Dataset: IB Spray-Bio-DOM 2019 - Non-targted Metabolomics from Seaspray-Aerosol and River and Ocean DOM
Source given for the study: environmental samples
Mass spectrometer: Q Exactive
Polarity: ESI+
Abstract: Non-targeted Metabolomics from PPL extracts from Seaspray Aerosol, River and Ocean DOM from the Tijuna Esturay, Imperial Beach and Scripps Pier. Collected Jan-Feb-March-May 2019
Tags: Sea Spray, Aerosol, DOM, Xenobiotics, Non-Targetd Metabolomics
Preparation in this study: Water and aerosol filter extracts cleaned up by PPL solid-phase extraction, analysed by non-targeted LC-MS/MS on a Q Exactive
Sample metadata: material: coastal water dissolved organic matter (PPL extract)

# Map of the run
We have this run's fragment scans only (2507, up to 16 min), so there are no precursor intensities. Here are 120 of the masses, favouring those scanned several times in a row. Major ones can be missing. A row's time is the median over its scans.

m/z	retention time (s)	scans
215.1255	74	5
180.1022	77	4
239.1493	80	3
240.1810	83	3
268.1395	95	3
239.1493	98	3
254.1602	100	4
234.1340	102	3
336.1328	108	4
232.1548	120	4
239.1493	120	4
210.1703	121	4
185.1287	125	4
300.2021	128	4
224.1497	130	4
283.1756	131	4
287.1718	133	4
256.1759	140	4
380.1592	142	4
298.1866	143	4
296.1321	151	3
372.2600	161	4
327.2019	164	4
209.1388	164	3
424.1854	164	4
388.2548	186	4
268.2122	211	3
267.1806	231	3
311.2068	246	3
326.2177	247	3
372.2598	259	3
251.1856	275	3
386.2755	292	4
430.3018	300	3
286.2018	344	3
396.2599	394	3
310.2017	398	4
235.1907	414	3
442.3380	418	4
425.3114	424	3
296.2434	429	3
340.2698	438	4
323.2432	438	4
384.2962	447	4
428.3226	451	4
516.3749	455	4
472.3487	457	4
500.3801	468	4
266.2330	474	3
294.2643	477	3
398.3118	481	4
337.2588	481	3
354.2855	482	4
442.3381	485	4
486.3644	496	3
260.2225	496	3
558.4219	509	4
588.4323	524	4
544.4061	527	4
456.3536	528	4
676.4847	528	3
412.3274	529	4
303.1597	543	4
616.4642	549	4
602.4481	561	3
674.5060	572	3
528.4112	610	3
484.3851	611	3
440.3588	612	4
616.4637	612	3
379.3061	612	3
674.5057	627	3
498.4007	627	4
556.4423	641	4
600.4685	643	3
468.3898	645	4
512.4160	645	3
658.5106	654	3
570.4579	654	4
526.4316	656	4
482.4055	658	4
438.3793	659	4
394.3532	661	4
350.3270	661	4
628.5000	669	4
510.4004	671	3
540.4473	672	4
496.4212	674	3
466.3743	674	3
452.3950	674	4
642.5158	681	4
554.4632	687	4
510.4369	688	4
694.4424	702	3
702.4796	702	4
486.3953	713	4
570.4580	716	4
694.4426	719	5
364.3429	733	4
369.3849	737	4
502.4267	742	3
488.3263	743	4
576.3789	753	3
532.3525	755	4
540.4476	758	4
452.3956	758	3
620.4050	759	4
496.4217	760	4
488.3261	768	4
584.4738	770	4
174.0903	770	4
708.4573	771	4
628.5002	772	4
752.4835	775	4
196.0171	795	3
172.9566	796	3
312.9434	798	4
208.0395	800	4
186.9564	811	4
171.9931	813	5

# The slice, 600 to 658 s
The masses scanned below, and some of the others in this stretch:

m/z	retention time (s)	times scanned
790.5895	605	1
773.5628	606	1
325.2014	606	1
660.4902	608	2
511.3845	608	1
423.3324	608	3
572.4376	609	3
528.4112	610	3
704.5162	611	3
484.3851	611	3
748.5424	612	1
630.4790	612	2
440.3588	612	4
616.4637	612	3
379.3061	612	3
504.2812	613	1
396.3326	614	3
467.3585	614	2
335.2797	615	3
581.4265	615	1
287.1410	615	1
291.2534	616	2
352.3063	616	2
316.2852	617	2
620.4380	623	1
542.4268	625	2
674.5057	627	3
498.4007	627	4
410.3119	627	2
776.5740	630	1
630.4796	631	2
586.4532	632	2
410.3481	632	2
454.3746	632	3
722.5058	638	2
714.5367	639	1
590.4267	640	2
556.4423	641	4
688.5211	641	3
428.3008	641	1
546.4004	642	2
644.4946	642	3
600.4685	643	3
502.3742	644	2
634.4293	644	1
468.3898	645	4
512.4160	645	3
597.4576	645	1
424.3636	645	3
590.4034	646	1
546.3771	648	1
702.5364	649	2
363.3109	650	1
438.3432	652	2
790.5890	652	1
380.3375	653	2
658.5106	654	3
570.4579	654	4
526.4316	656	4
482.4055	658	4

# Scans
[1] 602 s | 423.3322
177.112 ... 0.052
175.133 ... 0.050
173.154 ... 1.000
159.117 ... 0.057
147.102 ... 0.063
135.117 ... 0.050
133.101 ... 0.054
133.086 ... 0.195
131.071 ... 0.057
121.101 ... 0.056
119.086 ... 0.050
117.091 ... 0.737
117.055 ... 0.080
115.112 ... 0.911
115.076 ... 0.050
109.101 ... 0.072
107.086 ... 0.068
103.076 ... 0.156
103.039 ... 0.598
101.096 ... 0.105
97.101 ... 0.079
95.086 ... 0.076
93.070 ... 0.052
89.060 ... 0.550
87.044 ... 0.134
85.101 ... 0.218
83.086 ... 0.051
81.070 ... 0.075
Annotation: C22H47O7+; most likely C22H46O7 as [M+H]+. No structure assigned. Estimated probability 0.78.
Possible structures for C22H46O7 [M+H]+ (probability): CCCCOCC(C)OCC(C)OCC(C)OCC(C)OCC(C)OCC(C)O, p=0.10; CC(C)COC(C)COC(C)COC(C)COC(C)COC(C)COC(C)CO, p=0.07; CCCCOC(C)COC(C)COC(C)COC(C)COC(C)COC(C)CO, p=0.06; not listed, p=0.77
Peak assignments: 177.112 C8H17O4+; 175.133 C9H19O3+; 173.154 C10H21O2+; 159.117 C12H15+; 147.102 C7H15O3+; 135.117 C10H15+; 131.071 C6H11O3+; 121.101 C9H13+; 119.086 C9H11+; 117.091 C6H13O2+; 117.055 C5H9O3+; 115.112 C7H15O+; 115.076 C6H11O2+; 109.101 C8H13+; 107.086 C8H11+; 103.076 C5H11O2+; 103.039 C4H7O3+; 101.096 C6H13O+; 97.101 C7H13+; 95.086 C7H11+; 93.070 C7H9+; 89.060 C4H9O2+; 87.044 C4H7O2+; 85.101 C6H13+; 83.086 C6H11+; 81.070 C6H9+

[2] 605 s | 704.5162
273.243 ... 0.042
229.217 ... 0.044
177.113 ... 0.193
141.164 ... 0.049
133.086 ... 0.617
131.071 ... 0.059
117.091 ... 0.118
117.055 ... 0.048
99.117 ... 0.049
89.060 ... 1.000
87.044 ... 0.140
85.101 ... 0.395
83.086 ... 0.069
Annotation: [M+NH4]+ of C34H70O13; a weak lead is CCCCCCCCCCOCCOCCOCCOCCOCCOCCOCCOCCOCCOCCOCCOCCO or something close to it. Estimated probability 0.54. Class: Organooxygen compounds.
Peak assignments: 273.243 C16H33O3+; 229.217 C14H29O2+; 177.113 C8H17O4+; 141.164 C10H21+; 131.071 C6H11O3+; 117.091 C6H13O2+; 117.055 C5H9O3+; 99.117 C7H15+; 89.060 C4H9O2+; 87.044 C4H7O2+; 85.101 C6H13+; 83.086 C6H11+

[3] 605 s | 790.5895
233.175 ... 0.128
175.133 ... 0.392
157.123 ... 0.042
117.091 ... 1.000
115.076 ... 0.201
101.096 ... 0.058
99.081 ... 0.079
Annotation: [M+NH4]+ of C39H80O14, probably CC(O)COC(C)COC(C)COC(C)COC(C)COC(C)COC(C)COC(C)COC(C)COC(C)COC(C)COC(C)COC(C)CO. Estimated probability 0.76. Class: Organooxygen compounds.
Possible structures for C39H80O14 [M+NH4]+ (probability): CC(O)COC(C)COC(C)COC(C)COC(C)COC(C)COC(C)COC(C)COC(C)COC(C)COC(C)COC(C)COC(C)CO, p=0.76; not listed, p=0.24
Peak assignments: 233.175 C12H25O4+; 175.133 C9H19O3+; 157.123 C9H17O2+; 117.091 C6H13O2+; 115.076 C6H11O2+; 101.096 C6H13O+; 99.081 C6H11O+

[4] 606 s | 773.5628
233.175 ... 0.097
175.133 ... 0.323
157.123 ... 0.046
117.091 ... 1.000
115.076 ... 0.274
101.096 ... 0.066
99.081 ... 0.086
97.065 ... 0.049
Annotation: Elutes with scan 3, and together they fit one molecule, C39H80O14, as [M+NH4]+ there and [M+H]+ here. [M+H]+ of C39H80O14; best candidate, uncertain: CC(O)COC(C)COC(C)COC(C)COC(C)COC(C)COC(C)COC(C)COC(C)COC(C)COC(C)COC(C)COC(C)CO. Estimated probability 0.65. Class: Organooxygen compounds.
Possible structures for C39H80O14 [M+H]+ (probability): CC(O)COC(C)COC(C)COC(C)COC(C)COC(C)COC(C)COC(C)COC(C)COC(C)COC(C)COC(C)COC(C)CO, p=0.65; not listed, p=0.35
Peak assignments: 233.175 C12H25O4+; 175.133 C9H19O3+; 157.123 C9H17O2+; 117.091 C6H13O2+; 115.076 C6H11O2+; 101.096 C6H13O+; 99.081 C6H11O+; 97.065 C6H9O+

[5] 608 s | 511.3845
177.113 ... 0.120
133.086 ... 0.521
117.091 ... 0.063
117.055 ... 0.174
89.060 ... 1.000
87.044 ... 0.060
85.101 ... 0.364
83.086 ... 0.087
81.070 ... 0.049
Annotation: Tentative composition C26H55O9+. Estimated probability 0.64.
Possible structures for C26H54O9 [M+H]+ (probability): CCCCCCCCCCOCCOCCOCCOCCOCCOCCOCCOCCO, p=0.32; CC(C)CCCCCCCOCCOCCOCCOCCOCCOCCOCCOCCO, p=0.03; not listed, p=0.65
Peak assignments: 177.113 C8H17O4+; 117.091 C6H13O2+; 117.055 C5H9O3+; 89.060 C4H9O2+; 87.044 C4H7O2+; 85.101 C6H13+; 83.086 C6H11+; 81.070 C6H9+

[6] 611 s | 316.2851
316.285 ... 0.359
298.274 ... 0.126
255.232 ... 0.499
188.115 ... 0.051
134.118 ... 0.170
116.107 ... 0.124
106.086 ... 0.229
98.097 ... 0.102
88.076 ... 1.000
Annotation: [M+H]+ of C18H37NO3; a weak lead is N,N-bis(2-hydroxyethyl)tetradecanamide, CCCCCCCCCCCCCC(=O)N(CCO)CCO or something close to it. Estimated probability 0.69. Class: Fatty Acyls.
Peak assignments: 316.285 C18H38NO3+ (precursor); 298.274 C18H36NO2+; 255.232 C16H31O2+; 134.118 C6H16NO2+; 116.107 C6H14NO+; 106.086 C4H12NO2+; 98.097 C6H12N+; 88.076 C4H10NO+

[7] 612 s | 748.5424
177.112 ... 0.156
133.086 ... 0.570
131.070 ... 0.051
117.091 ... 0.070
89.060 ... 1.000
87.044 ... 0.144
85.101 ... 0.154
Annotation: [M+NH4]+ of C36H74O14; a weak lead is CCCCCCCCCCOCCOCCOCCOCCOCCOCCOCCOCCOCCOCCOCCOCCOCCO or something close to it. Estimated probability 0.59.
Peak assignments: 177.112 C8H17O4+; 131.070 C6H11O3+; 117.091 C6H13O2+; 89.060 C4H9O2+; 87.044 C4H7O2+; 85.101 C6H13+

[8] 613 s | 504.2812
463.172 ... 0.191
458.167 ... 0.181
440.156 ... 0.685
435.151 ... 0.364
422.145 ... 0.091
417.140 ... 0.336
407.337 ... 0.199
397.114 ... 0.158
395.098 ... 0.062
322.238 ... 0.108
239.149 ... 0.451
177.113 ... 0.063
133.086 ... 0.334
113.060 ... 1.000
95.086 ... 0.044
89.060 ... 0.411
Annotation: Low-mass fragments fit 113.060 C6H9O2+, 89.060 C4H9O2+. No formula scored well. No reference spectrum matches.

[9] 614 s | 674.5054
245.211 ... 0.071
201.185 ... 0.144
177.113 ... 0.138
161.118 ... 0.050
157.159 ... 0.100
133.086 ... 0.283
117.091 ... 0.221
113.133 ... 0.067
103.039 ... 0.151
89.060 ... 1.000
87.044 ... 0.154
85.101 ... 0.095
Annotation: C33H72NO12+; most likely C33H68O12 as [M+NH4]+. No structure assigned. Estimated probability 0.99.
Possible structures for C33H68O12 [M+NH4]+ (probability): CCCCCCCCOCCOCCOCCOCCOCCOCCOCCOCCOCCOCCOCCOC(C)C, p=0.16; not listed, p=0.84
Peak assignments: 245.211 C14H29O3+; 201.185 C12H25O2+; 177.113 C8H17O4+; 161.118 C8H17O3+; 157.159 C10H21O+; 117.091 C6H13O2+; 113.133 C8H17+; 103.039 C4H7O3+; 89.060 C4H9O2+; 87.044 C4H7O2+; 85.101 C6H13+

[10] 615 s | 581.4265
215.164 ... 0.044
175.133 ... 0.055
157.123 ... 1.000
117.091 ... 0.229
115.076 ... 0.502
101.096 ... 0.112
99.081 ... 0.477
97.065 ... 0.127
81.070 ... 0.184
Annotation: Tentative composition C30H61O10+. Estimated probability 0.80.
Peak assignments: 215.164 C12H23O3+; 175.133 C9H19O3+; 157.123 C9H17O2+; 117.091 C6H13O2+; 115.076 C6H11O2+; 101.096 C6H13O+; 99.081 C6H11O+; 97.065 C6H9O+; 81.070 C6H9+

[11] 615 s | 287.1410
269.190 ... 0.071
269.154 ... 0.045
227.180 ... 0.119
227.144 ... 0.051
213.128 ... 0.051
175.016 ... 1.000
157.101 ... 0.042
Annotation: Tentative formulas, best first: C14H24O4P+ 0.18. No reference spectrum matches.

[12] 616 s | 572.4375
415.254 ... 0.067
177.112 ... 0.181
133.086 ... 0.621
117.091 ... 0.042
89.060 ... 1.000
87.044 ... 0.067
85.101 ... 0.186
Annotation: [M+NH4]+ of C28H58O10; a weak lead is CCCCCCCCCCOCCOCCOCCOCCOCCOCCOCCOCCOCCO or something close to it. Estimated probability 0.52.
Peak assignments: 415.254 C18H39O10+; 177.112 C8H17O4+; 117.091 C6H13O2+; 89.060 C4H9O2+; 87.044 C4H7O2+; 85.101 C6H13+

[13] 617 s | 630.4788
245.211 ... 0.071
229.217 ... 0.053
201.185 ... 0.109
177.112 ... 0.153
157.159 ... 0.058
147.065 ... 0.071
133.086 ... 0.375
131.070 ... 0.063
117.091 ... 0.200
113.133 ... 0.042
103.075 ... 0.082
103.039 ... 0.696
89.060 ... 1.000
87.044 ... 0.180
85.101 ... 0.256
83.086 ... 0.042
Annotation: C31H68NO11+; most likely C31H64O11 as [M+NH4]+. No structure assigned. Estimated probability 0.89. Class: Organooxygen compounds. This scan alone may not settle the call.
Possible structures for C31H64O11 [M+NH4]+ (probability): CCCCCCCCOCC(C)OCC(C)OCC(C)OCCOCCOCCOCCOCCOCCOCCO (in silico), p=0.14; CCCCCCCCCCCOCCOCCOCCOCCOCCOCCOCCOCCOCCOCCO, p=0.03; not listed, p=0.83
Peak assignments: 245.211 C14H29O3+; 229.217 C14H29O2+; 201.185 C12H25O2+; 177.112 C8H17O4+; 157.159 C10H21O+; 147.065 C6H11O4+; 131.070 C6H11O3+; 117.091 C6H13O2+; 113.133 C8H17+; 103.075 C5H11O2+; 103.039 C4H7O3+; 89.060 C4H9O2+; 87.044 C4H7O2+; 85.101 C6H13+; 83.086 C6H11+

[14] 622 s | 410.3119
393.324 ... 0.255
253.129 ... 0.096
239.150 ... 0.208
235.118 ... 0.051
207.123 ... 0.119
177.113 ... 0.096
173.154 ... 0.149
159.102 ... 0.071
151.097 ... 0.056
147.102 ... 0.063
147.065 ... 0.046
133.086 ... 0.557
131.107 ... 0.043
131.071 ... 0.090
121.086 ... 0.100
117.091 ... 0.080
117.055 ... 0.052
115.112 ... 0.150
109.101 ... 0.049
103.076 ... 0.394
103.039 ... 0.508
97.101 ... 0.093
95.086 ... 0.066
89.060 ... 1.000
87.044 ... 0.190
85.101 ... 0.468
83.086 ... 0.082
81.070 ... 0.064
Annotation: [M+NH4]+ of C20H40O7; a weak lead is 2-[2-[2-[2-(2-decoxyethoxy)ethoxy]ethoxy]ethoxy]acetic acid, CCCCCCCCCCOCCOCCOCCOCCOCC(=O)O or something close to it. Estimated probability 0.59.
Peak assignments: 253.129 C10H21O7+; 239.150 C10H23O6+; 207.123 C9H19O5+; 177.113 C8H17O4+; 173.154 C10H21O2+; 159.102 C8H15O3+; 151.097 C6H15O4+; 147.102 C7H15O3+; 147.065 C6H11O4+; 131.107 C7H15O2+; 131.071 C6H11O3+; 121.086 C5H13O3+; 117.091 C6H13O2+; 117.055 C5H9O3+; 115.112 C7H15O+; 109.101 C8H13+; 103.076 C5H11O2+; 103.039 C4H7O3+; 97.101 C7H13+; 95.086 C7H11+; 89.060 C4H9O2+; 87.044 C4H7O2+; 85.101 C6H13+; 83.086 C6H11+; 81.070 C6H9+

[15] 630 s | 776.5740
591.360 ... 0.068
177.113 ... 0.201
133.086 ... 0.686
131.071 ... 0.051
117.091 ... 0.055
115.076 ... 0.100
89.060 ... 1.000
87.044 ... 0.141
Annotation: Tentative composition C38H82NO14+. Estimated probability 0.50.
Possible structures for C38H78O14 [M+NH4]+ (probability): CCCCCCCCCCCCOCCOCCOCCOCCOCCOCCOCCOCCOCCOCCOCCOCCOCCO, p=0.42; not listed, p=0.58
Peak assignments: 591.360 C26H55O14+; 177.113 C8H17O4+; 131.071 C6H11O3+; 117.091 C6H13O2+; 115.076 C6H11O2+; 89.060 C4H9O2+; 87.044 C4H7O2+

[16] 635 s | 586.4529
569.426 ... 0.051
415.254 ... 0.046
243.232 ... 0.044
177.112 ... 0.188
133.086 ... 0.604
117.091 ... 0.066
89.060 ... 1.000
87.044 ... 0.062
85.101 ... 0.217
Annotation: [M+NH4]+ of C29H60O10; a weak lead is CCCCCCCCCCCOCCOCCOCCOCCOCCOCCOCCOCCOCCO or something close to it. Estimated probability 0.61.
Peak assignments: 569.426 C29H61O10+; 415.254 C18H39O10+; 243.232 C15H31O2+; 177.112 C8H17O4+; 117.091 C6H13O2+; 89.060 C4H9O2+; 87.044 C4H7O2+; 85.101 C6H13+

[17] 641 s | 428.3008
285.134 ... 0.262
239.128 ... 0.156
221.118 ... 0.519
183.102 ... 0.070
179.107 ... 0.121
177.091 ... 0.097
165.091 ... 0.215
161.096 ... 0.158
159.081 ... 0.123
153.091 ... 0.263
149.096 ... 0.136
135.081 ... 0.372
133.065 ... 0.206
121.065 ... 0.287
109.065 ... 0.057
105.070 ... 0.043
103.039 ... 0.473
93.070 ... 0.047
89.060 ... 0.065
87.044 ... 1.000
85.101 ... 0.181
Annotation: [M+NH4]+ of C23H38O6; a weak lead is 2-[2-[2-[2-(4-nonylphenoxy)ethoxy]ethoxy]ethoxy]acetic acid, CCCCCCCCCc1ccc(OCCOCCOCCOCC(=O)O)cc1 or something close to it. Estimated probability 0.51.
Possible structures for C23H38O6 [M+NH4]+ (probability): 2-[2-[2-[2-(4-nonylphenoxy)ethoxy]ethoxy]ethoxy]acetic acid, CCCCCCCCCc1ccc(OCCOCCOCCOCC(=O)O)cc1, p=0.11; CCC(C)CCC(CC)c1ccc(OCCOCCOCCOCC(=O)O)cc1, p=0.08; not listed, p=0.81
Peak assignments: 285.134 C14H21O6+; 239.128 C13H19O4+; 221.118 C13H17O3+; 183.102 C10H15O3+; 179.107 C11H15O2+; 177.091 C11H13O2+; 165.091 C10H13O2+; 161.096 C11H13O+; 159.081 C11H11O+; 153.091 C9H13O2+; 149.096 C10H13O+; 135.081 C9H11O+; 133.065 C9H9O+; 121.065 C8H9O+; 109.065 C7H9O+; 105.070 C8H9+; 103.039 C4H7O3+; 93.070 C7H9+; 87.044 C4H7O2+; 85.101 C6H13+

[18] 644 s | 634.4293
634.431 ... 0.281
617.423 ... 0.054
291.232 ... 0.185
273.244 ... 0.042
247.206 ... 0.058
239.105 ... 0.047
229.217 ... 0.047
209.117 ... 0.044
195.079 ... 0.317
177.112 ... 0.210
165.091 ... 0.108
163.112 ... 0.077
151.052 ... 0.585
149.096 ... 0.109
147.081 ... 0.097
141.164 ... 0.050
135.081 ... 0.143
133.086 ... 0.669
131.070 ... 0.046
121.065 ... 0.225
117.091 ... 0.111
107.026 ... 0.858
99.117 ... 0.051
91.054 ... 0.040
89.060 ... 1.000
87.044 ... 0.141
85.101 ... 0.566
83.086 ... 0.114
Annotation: [M+NH4]+ of C30H61ClO10; a weak lead is CCCCCCCCCCOCCOCCOCCOCCOCCOCCOCCOCCOCCOCCCl or something close to it. Estimated probability 0.51. Class: Organooxygen compounds.
Possible structures for C30H61ClO10 [M+NH4]+ (probability): CCCCCCCCCCOCCOCCOCCOCCOCCOCCOCCOCCOCCOCCCl, p=0.42; not listed, p=0.58
Peak assignments: 634.431 C30H65ClNO10+ (precursor); 291.232 C19H31O2+; 247.206 C17H27O+; 239.105 C10H20ClO4+; 229.217 C14H29O2+; 209.117 C12H17O3+; 195.079 C8H16ClO3+; 177.112 C8H17O4+; 165.091 C10H13O2+; 163.112 C11H15O+; 151.052 C6H12ClO2+; 149.096 C10H13O+; 147.081 C10H11O+; 141.164 C10H21+; 135.081 C9H11O+; 131.070 C6H11O3+; 121.065 C8H9O+; 117.091 C6H13O2+; 107.026 C4H8ClO+; 99.117 C7H15+; 91.054 C7H7+; 89.060 C4H9O2+; 87.044 C4H7O2+; 85.101 C6H13+; 83.086 C6H11+

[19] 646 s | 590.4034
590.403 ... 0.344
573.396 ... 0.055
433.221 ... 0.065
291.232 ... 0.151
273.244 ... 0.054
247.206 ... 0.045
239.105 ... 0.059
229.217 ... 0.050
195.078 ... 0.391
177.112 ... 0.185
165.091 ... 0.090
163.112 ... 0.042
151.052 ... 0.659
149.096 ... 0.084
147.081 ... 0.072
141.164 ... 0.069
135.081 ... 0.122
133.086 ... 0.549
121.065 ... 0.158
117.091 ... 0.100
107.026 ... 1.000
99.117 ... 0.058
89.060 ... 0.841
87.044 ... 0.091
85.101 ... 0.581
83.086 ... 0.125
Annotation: [M+NH4]+ of C28H57ClO9; a weak lead is CCCCCCCCCCOCCOCCOCCOCCOCCOCCOCCOCCOCCCl or something close to it. Estimated probability 0.64.
Peak assignments: 590.403 C28H61ClNO9+ (precursor); 433.221 C18H38ClO9+; 291.232 C19H31O2+; 247.206 C17H27O+; 239.105 C10H20ClO4+; 229.217 C14H29O2+; 195.078 C8H16ClO3+; 177.112 C8H17O4+; 165.091 C10H13O2+; 163.112 C11H15O+; 151.052 C6H12ClO2+; 149.096 C10H13O+; 147.081 C10H11O+; 141.164 C10H21+; 135.081 C9H11O+; 121.065 C8H9O+; 117.091 C6H13O2+; 107.026 C4H8ClO+; 99.117 C7H15+; 89.060 C4H9O2+; 87.044 C4H7O2+; 85.101 C6H13+; 83.086 C6H11+

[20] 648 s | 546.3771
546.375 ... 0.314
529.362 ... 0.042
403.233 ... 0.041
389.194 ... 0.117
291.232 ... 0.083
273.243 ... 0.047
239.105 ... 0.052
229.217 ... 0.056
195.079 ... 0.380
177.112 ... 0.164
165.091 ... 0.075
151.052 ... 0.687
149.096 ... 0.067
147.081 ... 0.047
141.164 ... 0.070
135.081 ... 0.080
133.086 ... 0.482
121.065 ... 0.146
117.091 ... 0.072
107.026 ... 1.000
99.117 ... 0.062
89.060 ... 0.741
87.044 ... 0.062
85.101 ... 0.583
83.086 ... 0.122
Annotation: C26H57ClNO8+; most likely C26H53ClO8 as [M+NH4]+. No structure assigned. Estimated probability 0.90.
Possible structures for C26H53ClO8 [M+NH4]+ (probability): CCCCCCCCCCOCCOCCOCCOCCOCCOCCOCCOCCCl, p=0.50; not listed, p=0.50
Peak assignments: 546.375 C26H57ClNO8+ (precursor); 389.194 C16H34ClO8+; 291.232 C19H31O2+; 273.243 C16H33O3+; 239.105 C10H20ClO4+; 229.217 C14H29O2+; 195.079 C8H16ClO3+; 177.112 C8H17O4+; 165.091 C10H13O2+; 151.052 C6H12ClO2+; 149.096 C10H13O+; 147.081 C10H11O+; 141.164 C10H21+; 135.081 C9H11O+; 121.065 C8H9O+; 117.091 C6H13O2+; 107.026 C4H8ClO+; 99.117 C7H15+; 89.060 C4H9O2+; 87.044 C4H7O2+; 85.101 C6H13+; 83.086 C6H11+

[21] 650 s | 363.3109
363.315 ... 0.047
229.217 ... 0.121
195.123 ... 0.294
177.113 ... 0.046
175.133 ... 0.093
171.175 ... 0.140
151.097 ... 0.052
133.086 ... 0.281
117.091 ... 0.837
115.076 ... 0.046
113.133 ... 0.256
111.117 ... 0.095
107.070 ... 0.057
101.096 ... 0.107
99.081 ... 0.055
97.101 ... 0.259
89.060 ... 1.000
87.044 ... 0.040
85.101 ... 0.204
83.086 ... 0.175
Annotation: C20H43O5+; most likely C20H42O5 as [M+H]+. No structure assigned. Estimated probability 1.00. Class: Organooxygen compounds.
Peak assignments: 363.315 C20H43O5+ (precursor); 229.217 C14H29O2+; 195.123 C8H19O5+; 175.133 C9H19O3+; 171.175 C11H23O+; 151.097 C6H15O4+; 117.091 C6H13O2+; 115.076 C6H11O2+; 113.133 C8H17+; 111.117 C8H15+; 107.070 C4H11O3+; 101.096 C6H13O+; 99.081 C6H11O+; 97.101 C7H13+; 87.044 C4H7O2+; 85.101 C6H13+; 83.086 C6H11+

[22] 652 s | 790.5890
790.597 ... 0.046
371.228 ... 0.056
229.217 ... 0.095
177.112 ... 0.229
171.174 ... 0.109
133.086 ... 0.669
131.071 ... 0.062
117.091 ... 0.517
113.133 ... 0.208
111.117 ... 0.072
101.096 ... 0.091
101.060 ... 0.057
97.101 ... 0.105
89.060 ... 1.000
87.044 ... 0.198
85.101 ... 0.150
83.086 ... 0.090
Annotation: C39H84NO14+; most likely C39H80O14 as [M+NH4]+. No structure assigned. Estimated probability 0.81.
Possible structures for C39H80O14 [M+NH4]+ (probability): CCCCCCCCCCCCCOCCOCCOCCOCCOCCOCCOCCOCCOCCOCCOCCOCCOCCO, p=0.45; CC(C)CCCCCCCCCCOCCOCCOCCOCCOCCOCCOCCOCCOCCOCCOCCOCCOCCO, p=0.05; not listed, p=0.50
Peak assignments: 790.597 C39H84NO14+ (precursor); 371.228 C16H35O9+; 229.217 C14H29O2+; 177.112 C8H17O4+; 171.174 C11H23O+; 131.071 C6H11O3+; 117.091 C6H13O2+; 113.133 C8H17+; 111.117 C8H15+; 101.096 C6H13O+; 101.060 C5H9O2+; 97.101 C7H13+; 89.060 C4H9O2+; 87.044 C4H7O2+; 85.101 C6H13+; 83.086 C6H11+

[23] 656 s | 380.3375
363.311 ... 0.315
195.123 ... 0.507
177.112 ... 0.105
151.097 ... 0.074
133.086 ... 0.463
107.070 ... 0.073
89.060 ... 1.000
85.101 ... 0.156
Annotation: Elutes with scan 21, and together they fit one molecule, C20H42O5, as [M+H]+ there and [M+NH4]+ here. Likely 3,6,9,12-Tetraoxatetracosan-1-ol, CCCCCCCCCCCCOCCOCCOCCOCCO or a close isomer (C20H42O5, [M+NH4]+). Estimated probability 0.83.
Peak assignments: 363.311 C20H43O5+; 195.123 C8H19O5+; 151.097 C6H15O4+; 107.070 C4H11O3+; 85.101 C6H13+

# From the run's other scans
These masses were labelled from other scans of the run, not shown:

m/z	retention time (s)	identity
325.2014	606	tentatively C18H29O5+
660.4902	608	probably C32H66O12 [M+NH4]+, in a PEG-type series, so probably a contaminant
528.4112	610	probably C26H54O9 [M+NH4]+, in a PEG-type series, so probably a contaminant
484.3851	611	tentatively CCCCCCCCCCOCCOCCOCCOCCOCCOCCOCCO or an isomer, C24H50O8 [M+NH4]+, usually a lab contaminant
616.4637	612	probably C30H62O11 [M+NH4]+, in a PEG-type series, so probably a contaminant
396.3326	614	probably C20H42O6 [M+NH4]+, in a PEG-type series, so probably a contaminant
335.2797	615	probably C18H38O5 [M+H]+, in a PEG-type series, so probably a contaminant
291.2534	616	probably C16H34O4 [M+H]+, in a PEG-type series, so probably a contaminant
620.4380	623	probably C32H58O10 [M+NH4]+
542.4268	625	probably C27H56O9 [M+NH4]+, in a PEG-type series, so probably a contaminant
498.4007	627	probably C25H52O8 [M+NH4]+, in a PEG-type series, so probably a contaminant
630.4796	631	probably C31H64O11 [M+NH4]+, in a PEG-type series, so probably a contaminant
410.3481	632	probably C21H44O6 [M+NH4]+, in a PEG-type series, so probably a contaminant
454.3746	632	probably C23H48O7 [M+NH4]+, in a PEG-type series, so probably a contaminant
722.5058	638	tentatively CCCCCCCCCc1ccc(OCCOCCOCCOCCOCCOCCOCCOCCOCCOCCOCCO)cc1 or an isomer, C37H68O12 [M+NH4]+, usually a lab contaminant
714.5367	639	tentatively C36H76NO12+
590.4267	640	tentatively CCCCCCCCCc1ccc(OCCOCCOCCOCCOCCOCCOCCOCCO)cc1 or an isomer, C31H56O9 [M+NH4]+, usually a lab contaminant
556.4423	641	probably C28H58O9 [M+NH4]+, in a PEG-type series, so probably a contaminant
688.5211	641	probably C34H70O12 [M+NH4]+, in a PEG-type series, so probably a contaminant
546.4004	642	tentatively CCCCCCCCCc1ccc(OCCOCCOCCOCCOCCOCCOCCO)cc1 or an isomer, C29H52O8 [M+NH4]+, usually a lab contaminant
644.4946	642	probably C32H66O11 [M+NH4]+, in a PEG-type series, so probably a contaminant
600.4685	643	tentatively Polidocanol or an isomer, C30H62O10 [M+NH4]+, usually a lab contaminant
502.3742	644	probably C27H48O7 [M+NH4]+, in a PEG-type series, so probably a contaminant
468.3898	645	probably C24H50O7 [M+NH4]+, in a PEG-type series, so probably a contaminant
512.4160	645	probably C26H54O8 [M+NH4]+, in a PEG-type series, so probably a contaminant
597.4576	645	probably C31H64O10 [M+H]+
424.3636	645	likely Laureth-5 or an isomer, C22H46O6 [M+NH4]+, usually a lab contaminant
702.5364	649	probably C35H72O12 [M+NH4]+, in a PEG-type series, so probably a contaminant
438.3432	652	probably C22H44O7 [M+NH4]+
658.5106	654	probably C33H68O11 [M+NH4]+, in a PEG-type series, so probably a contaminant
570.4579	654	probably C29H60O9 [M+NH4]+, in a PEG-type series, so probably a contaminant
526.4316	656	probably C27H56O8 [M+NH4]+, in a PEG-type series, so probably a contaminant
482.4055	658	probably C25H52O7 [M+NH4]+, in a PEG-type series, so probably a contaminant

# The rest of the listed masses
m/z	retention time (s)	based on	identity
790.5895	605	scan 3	likely CC(O)COC(C)COC(C)COC(C)COC(C)COC(C)COC(C)COC(C)COC(C)COC(C)COC(C)COC(C)COC(C)CO, C39H80O14 [M+NH4]+, usually a lab contaminant
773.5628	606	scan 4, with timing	probably [M+H]+ of the molecule that gives 790.5895 (C39H80O14), usually a lab contaminant
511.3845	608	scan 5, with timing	probably [M+H]+ of the molecule that gives 528.4112 (C26H54O9), in a PEG-type series, so probably a contaminant
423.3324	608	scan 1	probably C22H46O7 [M+H]+, in a PEG-type series, so probably a contaminant
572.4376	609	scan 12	tentatively CCCCCCCCCCOCCOCCOCCOCCOCCOCCOCCOCCOCCO or an isomer, C28H58O10 [M+NH4]+, usually a lab contaminant
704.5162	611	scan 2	tentatively CCCCCCCCCCOCCOCCOCCOCCOCCOCCOCCOCCOCCOCCOCCOCCO or an isomer, C34H70O13 [M+NH4]+, usually a lab contaminant
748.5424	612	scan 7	tentatively CCCCCCCCCCOCCOCCOCCOCCOCCOCCOCCOCCOCCOCCOCCOCCOCCO or an isomer, C36H74O14 [M+NH4]+, usually a lab contaminant
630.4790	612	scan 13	probably C31H64O11 [M+NH4]+, in a PEG-type series, so probably a contaminant
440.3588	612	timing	probably [M+NH4]+ of the molecule that gives 423.3324 (C22H46O7), in a PEG-type series, so probably a contaminant
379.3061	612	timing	probably [M+H]+ of the molecule that gives 396.3326 (C20H42O6), in a PEG-type series, so probably a contaminant
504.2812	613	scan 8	unknown
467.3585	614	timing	probably [M+H]+ of the molecule that gives 484.3851 (tentatively CCCCCCCCCCOCCOCCOCCOCCOCCOCCOCCO or an isomer), usually a lab contaminant
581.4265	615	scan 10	tentatively C30H61O10+
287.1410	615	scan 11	unknown
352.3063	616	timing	probably [M+NH4]+ of the molecule that gives 335.2797 (C18H38O5), in a PEG-type series, so probably a contaminant
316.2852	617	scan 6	tentatively N,N-bis(2-hydroxyethyl)tetradecanamide or an isomer, C18H37NO3 [M+H]+, usually a lab contaminant
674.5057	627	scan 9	probably C33H68O12 [M+NH4]+, in a PEG-type series, so probably a contaminant
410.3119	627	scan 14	tentatively 2-[2-[2-[2-(2-decoxyethoxy)ethoxy]ethoxy]ethoxy]acetic acid or an isomer, C20H40O7 [M+NH4]+, usually a lab contaminant
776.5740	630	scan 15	tentatively C38H82NO14+, in a PEG-type series, so probably a contaminant
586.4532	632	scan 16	tentatively CCCCCCCCCCCOCCOCCOCCOCCOCCOCCOCCOCCOCCO or an isomer, C29H60O10 [M+NH4]+, usually a lab contaminant
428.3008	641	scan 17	tentatively 2-[2-[2-[2-(4-nonylphenoxy)ethoxy]ethoxy]ethoxy]acetic acid or an isomer, C23H38O6 [M+NH4]+, usually a lab contaminant
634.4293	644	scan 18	tentatively CCCCCCCCCCOCCOCCOCCOCCOCCOCCOCCOCCOCCOCCCl or an isomer, C30H61ClO10 [M+NH4]+, usually a lab contaminant
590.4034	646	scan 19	tentatively CCCCCCCCCCOCCOCCOCCOCCOCCOCCOCCOCCOCCCl or an isomer, C28H57ClO9 [M+NH4]+, usually a lab contaminant
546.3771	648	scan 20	probably C26H53ClO8 [M+NH4]+
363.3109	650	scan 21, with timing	probably [M+H]+ of the molecule that gives 380.3375 (likely 3,6,9,12-Tetraoxatetracosan-1-ol or an isomer), usually a lab contaminant
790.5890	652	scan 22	probably C39H80O14 [M+NH4]+, in a PEG-type series, so probably a contaminant
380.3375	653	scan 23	likely 3,6,9,12-Tetraoxatetracosan-1-ol or an isomer, C20H42O5 [M+NH4]+, usually a lab contaminant

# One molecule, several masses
- At 605 s, 2 masses probably come from one molecule, likely CC(O)COC(C)COC(C)COC(C)COC(C)COC(C)COC(C)COC(C)COC(C)COC(C)COC(C)COC(C)COC(C)CO (C39H80O14), usually a lab contaminant: 790.5895 [M+NH4]+ and 773.5628 [M+H]+.
- At 608 s, 2 masses probably come from one molecule, C22H46O7, in a PEG-type series, so probably a contaminant: 423.3324 [M+H]+ and 440.3588 [M+NH4]+.
- At 610 s, 2 masses probably come from one molecule, C26H54O9, in a PEG-type series, so probably a contaminant: 528.4112 [M+NH4]+ and 511.3845 [M+H]+.
- At 611 s, 2 masses probably come from one molecule, tentatively CCCCCCCCCCOCCOCCOCCOCCOCCOCCOCCO or an isomer (C24H50O8), usually a lab contaminant: 484.3851 [M+NH4]+ and 467.3585 [M+H]+.
- At 614 s, 2 masses probably come from one molecule, C20H42O6, in a PEG-type series, so probably a contaminant: 396.3326 [M+NH4]+ and 379.3061 [M+H]+.
- At 615 s, 2 masses probably come from one molecule, C18H38O5, in a PEG-type series, so probably a contaminant: 335.2797 [M+H]+ and 352.3063 [M+NH4]+.
- At 653 s, 2 masses probably come from one molecule, likely 3,6,9,12-Tetraoxatetracosan-1-ol or an isomer (C20H42O5), usually a lab contaminant: 380.3375 [M+NH4]+ and 363.3109 [M+H]+.